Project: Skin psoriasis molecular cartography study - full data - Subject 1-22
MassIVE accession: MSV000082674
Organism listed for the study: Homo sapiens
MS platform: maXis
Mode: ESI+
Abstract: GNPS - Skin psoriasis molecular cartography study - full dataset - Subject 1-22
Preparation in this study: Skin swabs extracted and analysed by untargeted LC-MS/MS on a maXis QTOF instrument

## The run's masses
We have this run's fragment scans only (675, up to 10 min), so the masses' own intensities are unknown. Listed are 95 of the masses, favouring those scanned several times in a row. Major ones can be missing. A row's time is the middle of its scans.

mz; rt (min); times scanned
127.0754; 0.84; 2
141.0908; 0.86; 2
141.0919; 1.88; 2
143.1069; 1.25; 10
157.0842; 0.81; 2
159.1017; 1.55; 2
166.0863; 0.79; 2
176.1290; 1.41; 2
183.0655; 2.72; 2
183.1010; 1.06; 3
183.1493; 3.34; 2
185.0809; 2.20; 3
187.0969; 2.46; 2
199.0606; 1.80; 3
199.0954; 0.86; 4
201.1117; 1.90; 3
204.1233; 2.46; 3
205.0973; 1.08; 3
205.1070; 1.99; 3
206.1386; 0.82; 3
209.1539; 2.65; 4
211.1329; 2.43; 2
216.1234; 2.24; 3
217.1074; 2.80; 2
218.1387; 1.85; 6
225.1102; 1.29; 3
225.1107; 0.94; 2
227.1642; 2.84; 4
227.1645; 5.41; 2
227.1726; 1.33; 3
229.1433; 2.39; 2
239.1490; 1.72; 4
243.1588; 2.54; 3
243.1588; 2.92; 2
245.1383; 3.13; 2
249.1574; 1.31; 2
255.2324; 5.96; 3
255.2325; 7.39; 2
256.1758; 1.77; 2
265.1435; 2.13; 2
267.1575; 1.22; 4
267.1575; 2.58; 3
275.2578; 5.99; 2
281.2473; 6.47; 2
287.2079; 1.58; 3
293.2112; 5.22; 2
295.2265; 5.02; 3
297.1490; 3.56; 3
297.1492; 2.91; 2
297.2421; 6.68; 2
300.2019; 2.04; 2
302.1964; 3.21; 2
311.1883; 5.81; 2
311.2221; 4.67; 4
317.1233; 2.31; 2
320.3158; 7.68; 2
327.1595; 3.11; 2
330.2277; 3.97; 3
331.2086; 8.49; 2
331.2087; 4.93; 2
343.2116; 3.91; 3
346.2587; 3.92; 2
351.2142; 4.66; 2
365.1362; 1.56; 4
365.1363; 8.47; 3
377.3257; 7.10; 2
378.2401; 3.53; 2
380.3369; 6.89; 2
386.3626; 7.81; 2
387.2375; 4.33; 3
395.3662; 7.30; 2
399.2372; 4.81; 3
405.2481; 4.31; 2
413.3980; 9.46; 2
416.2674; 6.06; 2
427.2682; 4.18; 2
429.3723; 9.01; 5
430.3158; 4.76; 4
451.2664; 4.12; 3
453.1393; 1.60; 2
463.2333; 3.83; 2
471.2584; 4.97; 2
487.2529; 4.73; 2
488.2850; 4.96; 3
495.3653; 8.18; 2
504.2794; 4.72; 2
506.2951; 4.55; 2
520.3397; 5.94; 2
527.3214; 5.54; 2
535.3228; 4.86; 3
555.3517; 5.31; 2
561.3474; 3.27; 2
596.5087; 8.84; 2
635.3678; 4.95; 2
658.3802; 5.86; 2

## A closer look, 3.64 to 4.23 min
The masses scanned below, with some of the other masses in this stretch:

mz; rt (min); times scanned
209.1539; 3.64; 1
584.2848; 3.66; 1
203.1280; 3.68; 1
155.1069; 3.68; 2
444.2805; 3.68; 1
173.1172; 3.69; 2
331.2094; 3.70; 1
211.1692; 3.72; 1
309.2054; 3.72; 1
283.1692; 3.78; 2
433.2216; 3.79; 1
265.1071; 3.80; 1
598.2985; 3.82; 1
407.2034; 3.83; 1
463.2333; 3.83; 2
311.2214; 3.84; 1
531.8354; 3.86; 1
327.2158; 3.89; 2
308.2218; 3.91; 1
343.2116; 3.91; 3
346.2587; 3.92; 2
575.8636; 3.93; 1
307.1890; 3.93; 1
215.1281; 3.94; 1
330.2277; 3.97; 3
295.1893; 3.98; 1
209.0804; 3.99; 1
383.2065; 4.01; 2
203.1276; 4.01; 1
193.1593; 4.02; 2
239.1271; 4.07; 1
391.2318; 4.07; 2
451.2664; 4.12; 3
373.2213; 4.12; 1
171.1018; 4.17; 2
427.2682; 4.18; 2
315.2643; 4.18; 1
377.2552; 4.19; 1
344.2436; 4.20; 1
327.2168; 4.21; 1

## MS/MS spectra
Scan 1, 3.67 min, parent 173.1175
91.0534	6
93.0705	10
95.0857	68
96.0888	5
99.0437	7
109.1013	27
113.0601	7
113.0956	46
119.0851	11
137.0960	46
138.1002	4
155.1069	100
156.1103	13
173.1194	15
C9H17O3+; most likely C9H16O3 as [M+H]+. No structure assigned. (p = 0.94).
Peak formulas, by exact mass: 173.1194: C9H17O3+ (precursor); 155.1069: C9H15O2+; 137.0960: C9H13O+; 119.0851: C9H11+; 113.0956: C7H13O+; 113.0601: C6H9O2+; 109.1013: C8H13+; 99.0437: C5H7O2+; 95.0857: C7H11+; 93.0705: C7H9+; 91.0534: C7H7+
Structure candidates for C9H16O3 [M+H]+, most likely first: 4-oxononanoic acid, CCCCCC(=O)CCC(=O)O (0.20); 6-(2-hydroxybutyl)oxan-2-one, CCC(O)CC1CCCC(=O)O1 (0.06); something else (0.74)

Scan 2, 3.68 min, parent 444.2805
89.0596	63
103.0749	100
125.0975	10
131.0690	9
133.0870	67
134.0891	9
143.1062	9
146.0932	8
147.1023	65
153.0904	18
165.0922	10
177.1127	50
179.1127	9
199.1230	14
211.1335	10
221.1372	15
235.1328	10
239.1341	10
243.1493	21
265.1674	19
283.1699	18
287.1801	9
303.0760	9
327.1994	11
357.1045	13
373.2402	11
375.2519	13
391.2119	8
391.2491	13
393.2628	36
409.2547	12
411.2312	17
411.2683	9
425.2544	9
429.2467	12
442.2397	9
Ion formula C19H42NO10+; adduct and structure open. (p = 0.95).
Peak formulas, by exact mass: 235.1328: C14H19O3+; 221.1372: C10H21O5+; 211.1335: C12H19O3+; 177.1127: C8H17O4+; 165.0922: C10H13O2+; 153.0904: C9H13O2+; 147.1023: C7H15O3+; 143.1062: C8H15O2+; 133.0870: C6H13O3+; 125.0975: C8H13O+; 103.0749: C5H11O2+; 89.0596: C4H9O2+

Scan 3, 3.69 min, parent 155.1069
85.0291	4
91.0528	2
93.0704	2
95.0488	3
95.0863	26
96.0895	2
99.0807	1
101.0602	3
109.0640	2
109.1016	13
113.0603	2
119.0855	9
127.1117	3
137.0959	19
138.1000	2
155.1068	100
Appears at about the same time as scan 1, and the two masses fit one molecule, C9H16O3, as [M+H]+ there and [M+H-H2O]+ here. That would make the ion C9H15O2+.
Peak formulas, by exact mass: 155.1068: C9H15O2+ (precursor); 137.0959: C9H13O+; 127.1117: C8H15O+; 119.0855: C9H11+; 113.0603: C6H9O2+; 109.1016: C8H13+; 109.0640: C7H9O+; 101.0602: C5H9O2+; 99.0807: C6H11O+; 95.0863: C7H11+; 95.0488: C6H7O+; 93.0704: C7H9+; 85.0291: C4H5O2+

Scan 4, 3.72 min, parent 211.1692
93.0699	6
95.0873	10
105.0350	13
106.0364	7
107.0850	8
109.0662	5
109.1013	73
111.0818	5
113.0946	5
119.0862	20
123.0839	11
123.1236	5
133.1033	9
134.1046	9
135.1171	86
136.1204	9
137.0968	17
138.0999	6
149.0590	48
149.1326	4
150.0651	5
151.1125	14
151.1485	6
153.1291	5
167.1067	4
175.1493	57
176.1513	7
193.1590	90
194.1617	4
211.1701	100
Ion formula C13H23O2+; adduct and structure open. (p = 1.00).
Peak formulas, by exact mass: 211.1701: C13H23O2+ (precursor); 193.1590: C13H21O+; 175.1493: C13H19+; 167.1067: C10H15O2+; 151.1485: C11H19+; 151.1125: C10H15O+; 149.1326: C11H17+; 137.0968: C9H13O+; 135.1171: C10H15+; 111.0818: C7H11O+; 109.1013: C8H13+; 109.0662: C7H9O+; 107.0850: C8H11+; 93.0699: C7H9+

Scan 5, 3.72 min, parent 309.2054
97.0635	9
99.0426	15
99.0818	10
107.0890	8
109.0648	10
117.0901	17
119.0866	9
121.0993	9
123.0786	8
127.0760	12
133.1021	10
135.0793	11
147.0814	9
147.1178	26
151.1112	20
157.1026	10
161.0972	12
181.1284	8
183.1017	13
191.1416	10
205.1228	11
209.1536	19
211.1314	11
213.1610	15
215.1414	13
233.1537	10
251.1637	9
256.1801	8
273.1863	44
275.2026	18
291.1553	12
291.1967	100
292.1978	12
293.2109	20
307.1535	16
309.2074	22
Ion formula C18H29O4+; adduct and structure open. (p = 0.96).
Peak formulas, by exact mass: 309.2074: C18H29O4+ (precursor); 291.1967: C18H27O3+; 273.1863: C18H25O2+; 251.1637: C15H23O3+; 233.1537: C15H21O2+; 209.1536: C13H21O2+; 205.1228: C13H17O2+; 183.1017: C10H15O3+; 161.0972: C11H13O+; 157.1026: C12H13+; 151.1112: C10H15O+; 147.1178: C11H15+; 147.0814: C10H11O+; 133.1021: C10H13+; 127.0760: C7H11O2+; 119.0866: C9H11+; 117.0901: C6H13O2+; 109.0648: C7H9O+; 99.0818: C6H11O+

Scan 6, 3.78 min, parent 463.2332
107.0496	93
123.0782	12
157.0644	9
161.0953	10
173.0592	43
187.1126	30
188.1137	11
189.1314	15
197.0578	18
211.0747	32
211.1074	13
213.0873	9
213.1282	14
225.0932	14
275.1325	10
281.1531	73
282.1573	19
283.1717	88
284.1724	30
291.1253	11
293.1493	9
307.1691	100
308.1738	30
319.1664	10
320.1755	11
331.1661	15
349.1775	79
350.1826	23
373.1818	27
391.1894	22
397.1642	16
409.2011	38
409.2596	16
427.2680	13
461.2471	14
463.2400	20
Ion formula C25H35O8+; adduct and structure open. (p = 0.95).
Peak formulas, by exact mass: 409.2011: C25H29O5+; 397.1642: C23H25O6+; 391.1894: C25H27O4+; 373.1818: C25H25O3+; 320.1755: C22H24O2+•; 291.1253: C16H19O5+; 283.1717: C19H23O2+; 281.1531: C19H21O2+; 225.0932: C15H13O2+; 213.1282: C15H17O+; 211.0747: C14H11O2+; 187.1126: C13H15O+; 173.0592: C11H9O2+; 161.0953: C11H13O+; 157.0644: C11H9O+; 107.0496: C7H7O+

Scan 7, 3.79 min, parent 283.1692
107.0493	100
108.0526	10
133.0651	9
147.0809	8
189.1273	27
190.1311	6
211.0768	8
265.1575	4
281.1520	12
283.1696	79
Ion formula C19H23O2+; adduct and structure open. Possibly formed in the source. (p = 1.00).
Peak formulas, by exact mass: 283.1696: C19H23O2+ (precursor); 265.1575: C19H21O+; 211.0768: C14H11O2+; 189.1273: C13H17O+; 147.0809: C10H11O+; 133.0651: C9H9O+; 107.0493: C7H7O+

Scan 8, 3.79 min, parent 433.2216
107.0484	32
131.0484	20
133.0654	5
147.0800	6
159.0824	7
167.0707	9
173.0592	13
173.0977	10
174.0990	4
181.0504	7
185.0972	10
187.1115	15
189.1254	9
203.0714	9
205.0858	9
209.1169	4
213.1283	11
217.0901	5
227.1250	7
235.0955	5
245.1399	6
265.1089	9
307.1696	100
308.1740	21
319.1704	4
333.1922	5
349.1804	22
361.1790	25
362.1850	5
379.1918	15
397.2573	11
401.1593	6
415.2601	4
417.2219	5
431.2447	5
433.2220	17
C24H33O7+; most likely C24H32O7 as [M+H]+. No structure assigned. (p = 0.95).
Peak formulas, by exact mass: 433.2220: C24H33O7+ (precursor); 379.1918: C24H27O4+; 361.1790: C24H25O3+; 349.1804: C23H25O3+; 333.1922: C16H29O7+; 319.1704: C22H23O2+; 307.1696: C21H23O2+; 265.1089: C14H17O5+; 245.1399: C12H21O5+; 235.0955: C13H15O4+; 213.1283: C15H17O+; 209.1169: C12H17O3+; 205.0858: C12H13O3+; 203.0714: C12H11O3+; 187.1115: C13H15O+; 185.0972: C13H13O+; 181.0504: C9H9O4+; 173.0977: C12H13O+; 173.0592: C11H9O2+; 167.0707: C9H11O3+; 147.0800: C10H11O+; 133.0654: C9H9O+; 131.0484: C9H7O+; 107.0484: C7H7O+

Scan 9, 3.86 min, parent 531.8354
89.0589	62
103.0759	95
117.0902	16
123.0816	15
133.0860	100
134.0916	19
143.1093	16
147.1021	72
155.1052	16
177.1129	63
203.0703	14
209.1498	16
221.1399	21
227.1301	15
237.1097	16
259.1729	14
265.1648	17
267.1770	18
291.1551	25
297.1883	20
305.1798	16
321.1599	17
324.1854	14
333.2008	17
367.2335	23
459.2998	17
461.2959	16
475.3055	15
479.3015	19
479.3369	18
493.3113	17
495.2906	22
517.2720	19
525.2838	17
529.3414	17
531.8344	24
Small ions: 123.0816 C8H11O+, 89.0589 C4H9O2+. Possible markers: 89.0589 (polyethylene glycol unit).

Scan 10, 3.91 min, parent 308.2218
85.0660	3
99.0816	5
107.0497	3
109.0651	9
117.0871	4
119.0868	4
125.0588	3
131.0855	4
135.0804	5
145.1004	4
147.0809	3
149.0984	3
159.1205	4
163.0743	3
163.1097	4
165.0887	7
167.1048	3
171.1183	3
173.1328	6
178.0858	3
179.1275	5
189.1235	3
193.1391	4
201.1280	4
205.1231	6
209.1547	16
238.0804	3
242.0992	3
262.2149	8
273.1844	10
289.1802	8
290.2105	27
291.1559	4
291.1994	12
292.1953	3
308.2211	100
Ion formula C18H30NO3+; adduct and structure open. (p = 0.99).
Peak formulas, by exact mass: 308.2211: C18H30NO3+ (precursor); 290.2105: C18H28NO2+; 273.1844: C18H25O2+; 209.1547: C13H21O2+; 205.1231: C13H17O2+; 178.0858: C10H12NO2+; 173.1328: C13H17+; 147.0809: C10H11O+; 145.1004: C11H13+; 135.0804: C9H11O+; 131.0855: C10H11+; 125.0588: C7H9O2+; 119.0868: C9H11+; 109.0651: C7H9O+; 107.0497: C7H7O+; 99.0816: C6H11O+; 85.0660: C5H9O+

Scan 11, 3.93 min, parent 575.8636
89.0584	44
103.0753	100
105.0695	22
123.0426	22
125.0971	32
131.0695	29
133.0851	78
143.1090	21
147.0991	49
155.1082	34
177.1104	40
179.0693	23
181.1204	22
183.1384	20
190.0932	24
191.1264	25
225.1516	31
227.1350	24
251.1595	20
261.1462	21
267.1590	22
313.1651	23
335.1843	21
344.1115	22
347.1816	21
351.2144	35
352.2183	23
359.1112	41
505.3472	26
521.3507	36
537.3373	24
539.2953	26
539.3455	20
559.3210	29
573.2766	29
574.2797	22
Small ions: 155.1082 C9H15O2+, 125.0971 C8H13O+.

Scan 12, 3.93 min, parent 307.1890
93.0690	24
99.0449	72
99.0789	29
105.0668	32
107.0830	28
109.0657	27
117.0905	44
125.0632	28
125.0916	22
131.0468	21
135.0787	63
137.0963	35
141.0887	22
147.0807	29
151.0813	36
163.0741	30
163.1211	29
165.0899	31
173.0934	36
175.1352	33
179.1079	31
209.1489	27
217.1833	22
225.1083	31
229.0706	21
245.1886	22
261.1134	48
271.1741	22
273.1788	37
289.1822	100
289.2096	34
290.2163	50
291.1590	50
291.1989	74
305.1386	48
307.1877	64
Small ions: 109.0657 C7H9O+, 99.0449 C5H7O2+.

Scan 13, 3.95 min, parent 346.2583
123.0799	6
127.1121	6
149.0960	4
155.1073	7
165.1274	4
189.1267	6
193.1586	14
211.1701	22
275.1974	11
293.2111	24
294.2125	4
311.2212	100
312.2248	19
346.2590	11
C18H36NO5+; most likely C18H32O5 as [M+NH4]+. No structure assigned. (p = 0.98).
Peak formulas, by exact mass: 346.2590: C18H36NO5+ (precursor); 311.2212: C18H31O4+; 293.2111: C18H29O3+; 211.1701: C13H23O2+; 189.1267: C13H17O+; 165.1274: C11H17O+; 155.1073: C9H15O2+; 149.0960: C10H13O+; 127.1121: C8H15O+; 123.0799: C8H11O+

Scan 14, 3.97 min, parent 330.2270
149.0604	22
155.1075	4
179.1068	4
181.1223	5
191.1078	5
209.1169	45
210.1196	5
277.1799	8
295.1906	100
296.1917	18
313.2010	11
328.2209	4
C17H32NO5+; most likely C17H28O5 as [M+NH4]+. No structure assigned. (p = 0.95).
Peak formulas, by exact mass: 313.2010: C17H29O5+; 295.1906: C17H27O4+; 277.1799: C17H25O3+; 181.1223: C11H17O2+; 179.1068: C11H15O2+; 155.1075: C9H15O2+; 149.0604: C9H9O2+

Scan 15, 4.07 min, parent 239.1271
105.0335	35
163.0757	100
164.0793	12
C13H19O4+; most likely C13H18O4 as [M+H]+. No structure assigned. (p = 1.00). Class: Benzene and substituted derivatives.
Peak formulas, by exact mass: 163.0757: C10H11O2+; 105.0335: C7H5O+

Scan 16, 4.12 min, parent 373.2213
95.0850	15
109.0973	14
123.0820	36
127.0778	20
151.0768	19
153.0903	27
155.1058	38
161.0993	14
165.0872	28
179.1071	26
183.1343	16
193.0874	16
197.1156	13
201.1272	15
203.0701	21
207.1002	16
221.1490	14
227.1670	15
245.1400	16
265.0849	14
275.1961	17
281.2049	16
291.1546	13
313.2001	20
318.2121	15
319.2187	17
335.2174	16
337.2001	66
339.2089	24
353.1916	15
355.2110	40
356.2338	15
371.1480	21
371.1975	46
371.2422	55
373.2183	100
Losses from the precursor: H2O to 355.2110, 2 H2O to 337.2001, C2H4O2 to 313.2001. Small ions: 151.0768 C9H11O2+, 123.0820 C8H11O+.

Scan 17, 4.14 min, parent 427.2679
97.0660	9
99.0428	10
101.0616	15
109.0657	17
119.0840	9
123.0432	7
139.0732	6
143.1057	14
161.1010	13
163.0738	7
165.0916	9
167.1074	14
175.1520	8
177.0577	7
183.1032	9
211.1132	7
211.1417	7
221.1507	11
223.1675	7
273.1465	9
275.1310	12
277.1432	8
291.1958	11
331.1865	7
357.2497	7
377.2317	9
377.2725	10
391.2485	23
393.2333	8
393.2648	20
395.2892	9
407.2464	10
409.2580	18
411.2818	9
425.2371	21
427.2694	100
Ion formula probably C23H39O7+. This scan alone may not settle the call.

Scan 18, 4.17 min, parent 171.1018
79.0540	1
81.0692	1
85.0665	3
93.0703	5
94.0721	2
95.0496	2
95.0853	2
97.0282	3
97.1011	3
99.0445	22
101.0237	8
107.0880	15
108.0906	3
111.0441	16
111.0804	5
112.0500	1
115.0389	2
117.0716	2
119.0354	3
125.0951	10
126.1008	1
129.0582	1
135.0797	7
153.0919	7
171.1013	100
C9H15O3+; most likely C9H14O3 as [M+H]+. No structure assigned. (p = 0.94).
Peak formulas, by exact mass: 171.1013: C9H15O3+ (precursor); 153.0919: C9H13O2+; 135.0797: C9H11O+; 115.0389: C5H7O3+; 111.0804: C7H11O+; 111.0441: C6H7O2+; 101.0237: C4H5O3+; 99.0445: C5H7O2+; 97.1011: C7H13+; 97.0282: C5H5O2+; 95.0853: C7H11+; 95.0496: C6H7O+; 93.0703: C7H9+; 81.0692: C6H9+; 79.0540: C6H7+

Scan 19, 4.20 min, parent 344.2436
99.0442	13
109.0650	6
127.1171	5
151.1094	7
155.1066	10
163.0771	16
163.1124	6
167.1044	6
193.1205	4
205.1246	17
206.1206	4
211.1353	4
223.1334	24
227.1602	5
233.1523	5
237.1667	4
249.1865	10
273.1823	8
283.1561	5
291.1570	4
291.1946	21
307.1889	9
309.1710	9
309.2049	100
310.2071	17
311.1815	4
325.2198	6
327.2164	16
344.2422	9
Ion formula C18H34NO5+; adduct and structure open. (p = 0.94).
Peak formulas, by exact mass: 344.2422: C18H34NO5+ (precursor); 327.2164: C18H31O5+; 309.2049: C18H29O4+; 291.1946: C18H27O3+; 249.1865: C16H25O2+; 163.1124: C11H15O+; 155.1066: C9H15O2+; 109.0650: C7H9O+; 99.0442: C5H7O2+

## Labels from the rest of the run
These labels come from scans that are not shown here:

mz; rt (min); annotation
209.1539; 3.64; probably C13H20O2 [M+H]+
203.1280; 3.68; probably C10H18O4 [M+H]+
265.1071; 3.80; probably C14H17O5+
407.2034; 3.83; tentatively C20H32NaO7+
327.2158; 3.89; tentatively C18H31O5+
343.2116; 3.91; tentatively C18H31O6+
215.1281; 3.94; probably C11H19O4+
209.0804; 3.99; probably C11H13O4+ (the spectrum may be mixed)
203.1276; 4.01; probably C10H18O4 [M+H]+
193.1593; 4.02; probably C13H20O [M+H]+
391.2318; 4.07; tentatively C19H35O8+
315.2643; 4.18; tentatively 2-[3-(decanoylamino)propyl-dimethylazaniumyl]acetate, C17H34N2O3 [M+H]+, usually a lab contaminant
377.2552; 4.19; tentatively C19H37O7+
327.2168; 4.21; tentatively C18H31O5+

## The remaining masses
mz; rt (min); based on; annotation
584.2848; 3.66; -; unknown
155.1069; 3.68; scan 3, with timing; probably [M+H-H2O]+ of the molecule that gives 173.1172 (C9H16O3)
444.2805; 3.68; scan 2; C19H42NO10+
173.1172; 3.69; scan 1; probably C9H16O3 [M+H]+
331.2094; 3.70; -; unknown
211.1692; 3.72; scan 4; C13H23O2+
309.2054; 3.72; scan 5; C18H29O4+
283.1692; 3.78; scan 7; C19H23O2+
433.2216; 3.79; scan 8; probably C24H32O7 [M+H]+
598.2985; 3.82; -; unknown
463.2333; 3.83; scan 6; C25H35O8+
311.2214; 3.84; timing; probably [M+H-H2O]+ of the molecule that gives 346.2587 (C18H32O5)
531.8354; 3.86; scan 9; unknown
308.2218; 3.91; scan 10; C18H30NO3+
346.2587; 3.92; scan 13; probably C18H32O5 [M+NH4]+
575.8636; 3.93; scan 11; unknown
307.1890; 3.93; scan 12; unknown
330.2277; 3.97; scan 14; probably C17H28O5 [M+NH4]+
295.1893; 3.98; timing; probably [M+H-H2O]+ of the molecule that gives 330.2277 (C17H28O5)
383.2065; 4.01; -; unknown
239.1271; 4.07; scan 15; probably C13H18O4 [M+H]+
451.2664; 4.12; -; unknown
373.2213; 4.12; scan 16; unknown
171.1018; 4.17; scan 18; probably C9H14O3 [M+H]+
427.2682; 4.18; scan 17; tentatively C23H39O7+
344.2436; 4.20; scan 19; C18H34NO5+

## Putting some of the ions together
- At 3.69 min, 2 masses probably come from one molecule, C9H16O3: 173.1172 [M+H]+ and 155.1069 [M+H-H2O]+.
- At 3.92 min, 2 masses probably come from one molecule, C18H32O5: 346.2587 [M+NH4]+ and 311.2214 [M+H-H2O]+.
- At 3.97 min, 2 masses probably come from one molecule, C17H28O5: 330.2277 [M+NH4]+ and 295.1893 [M+H-H2O]+.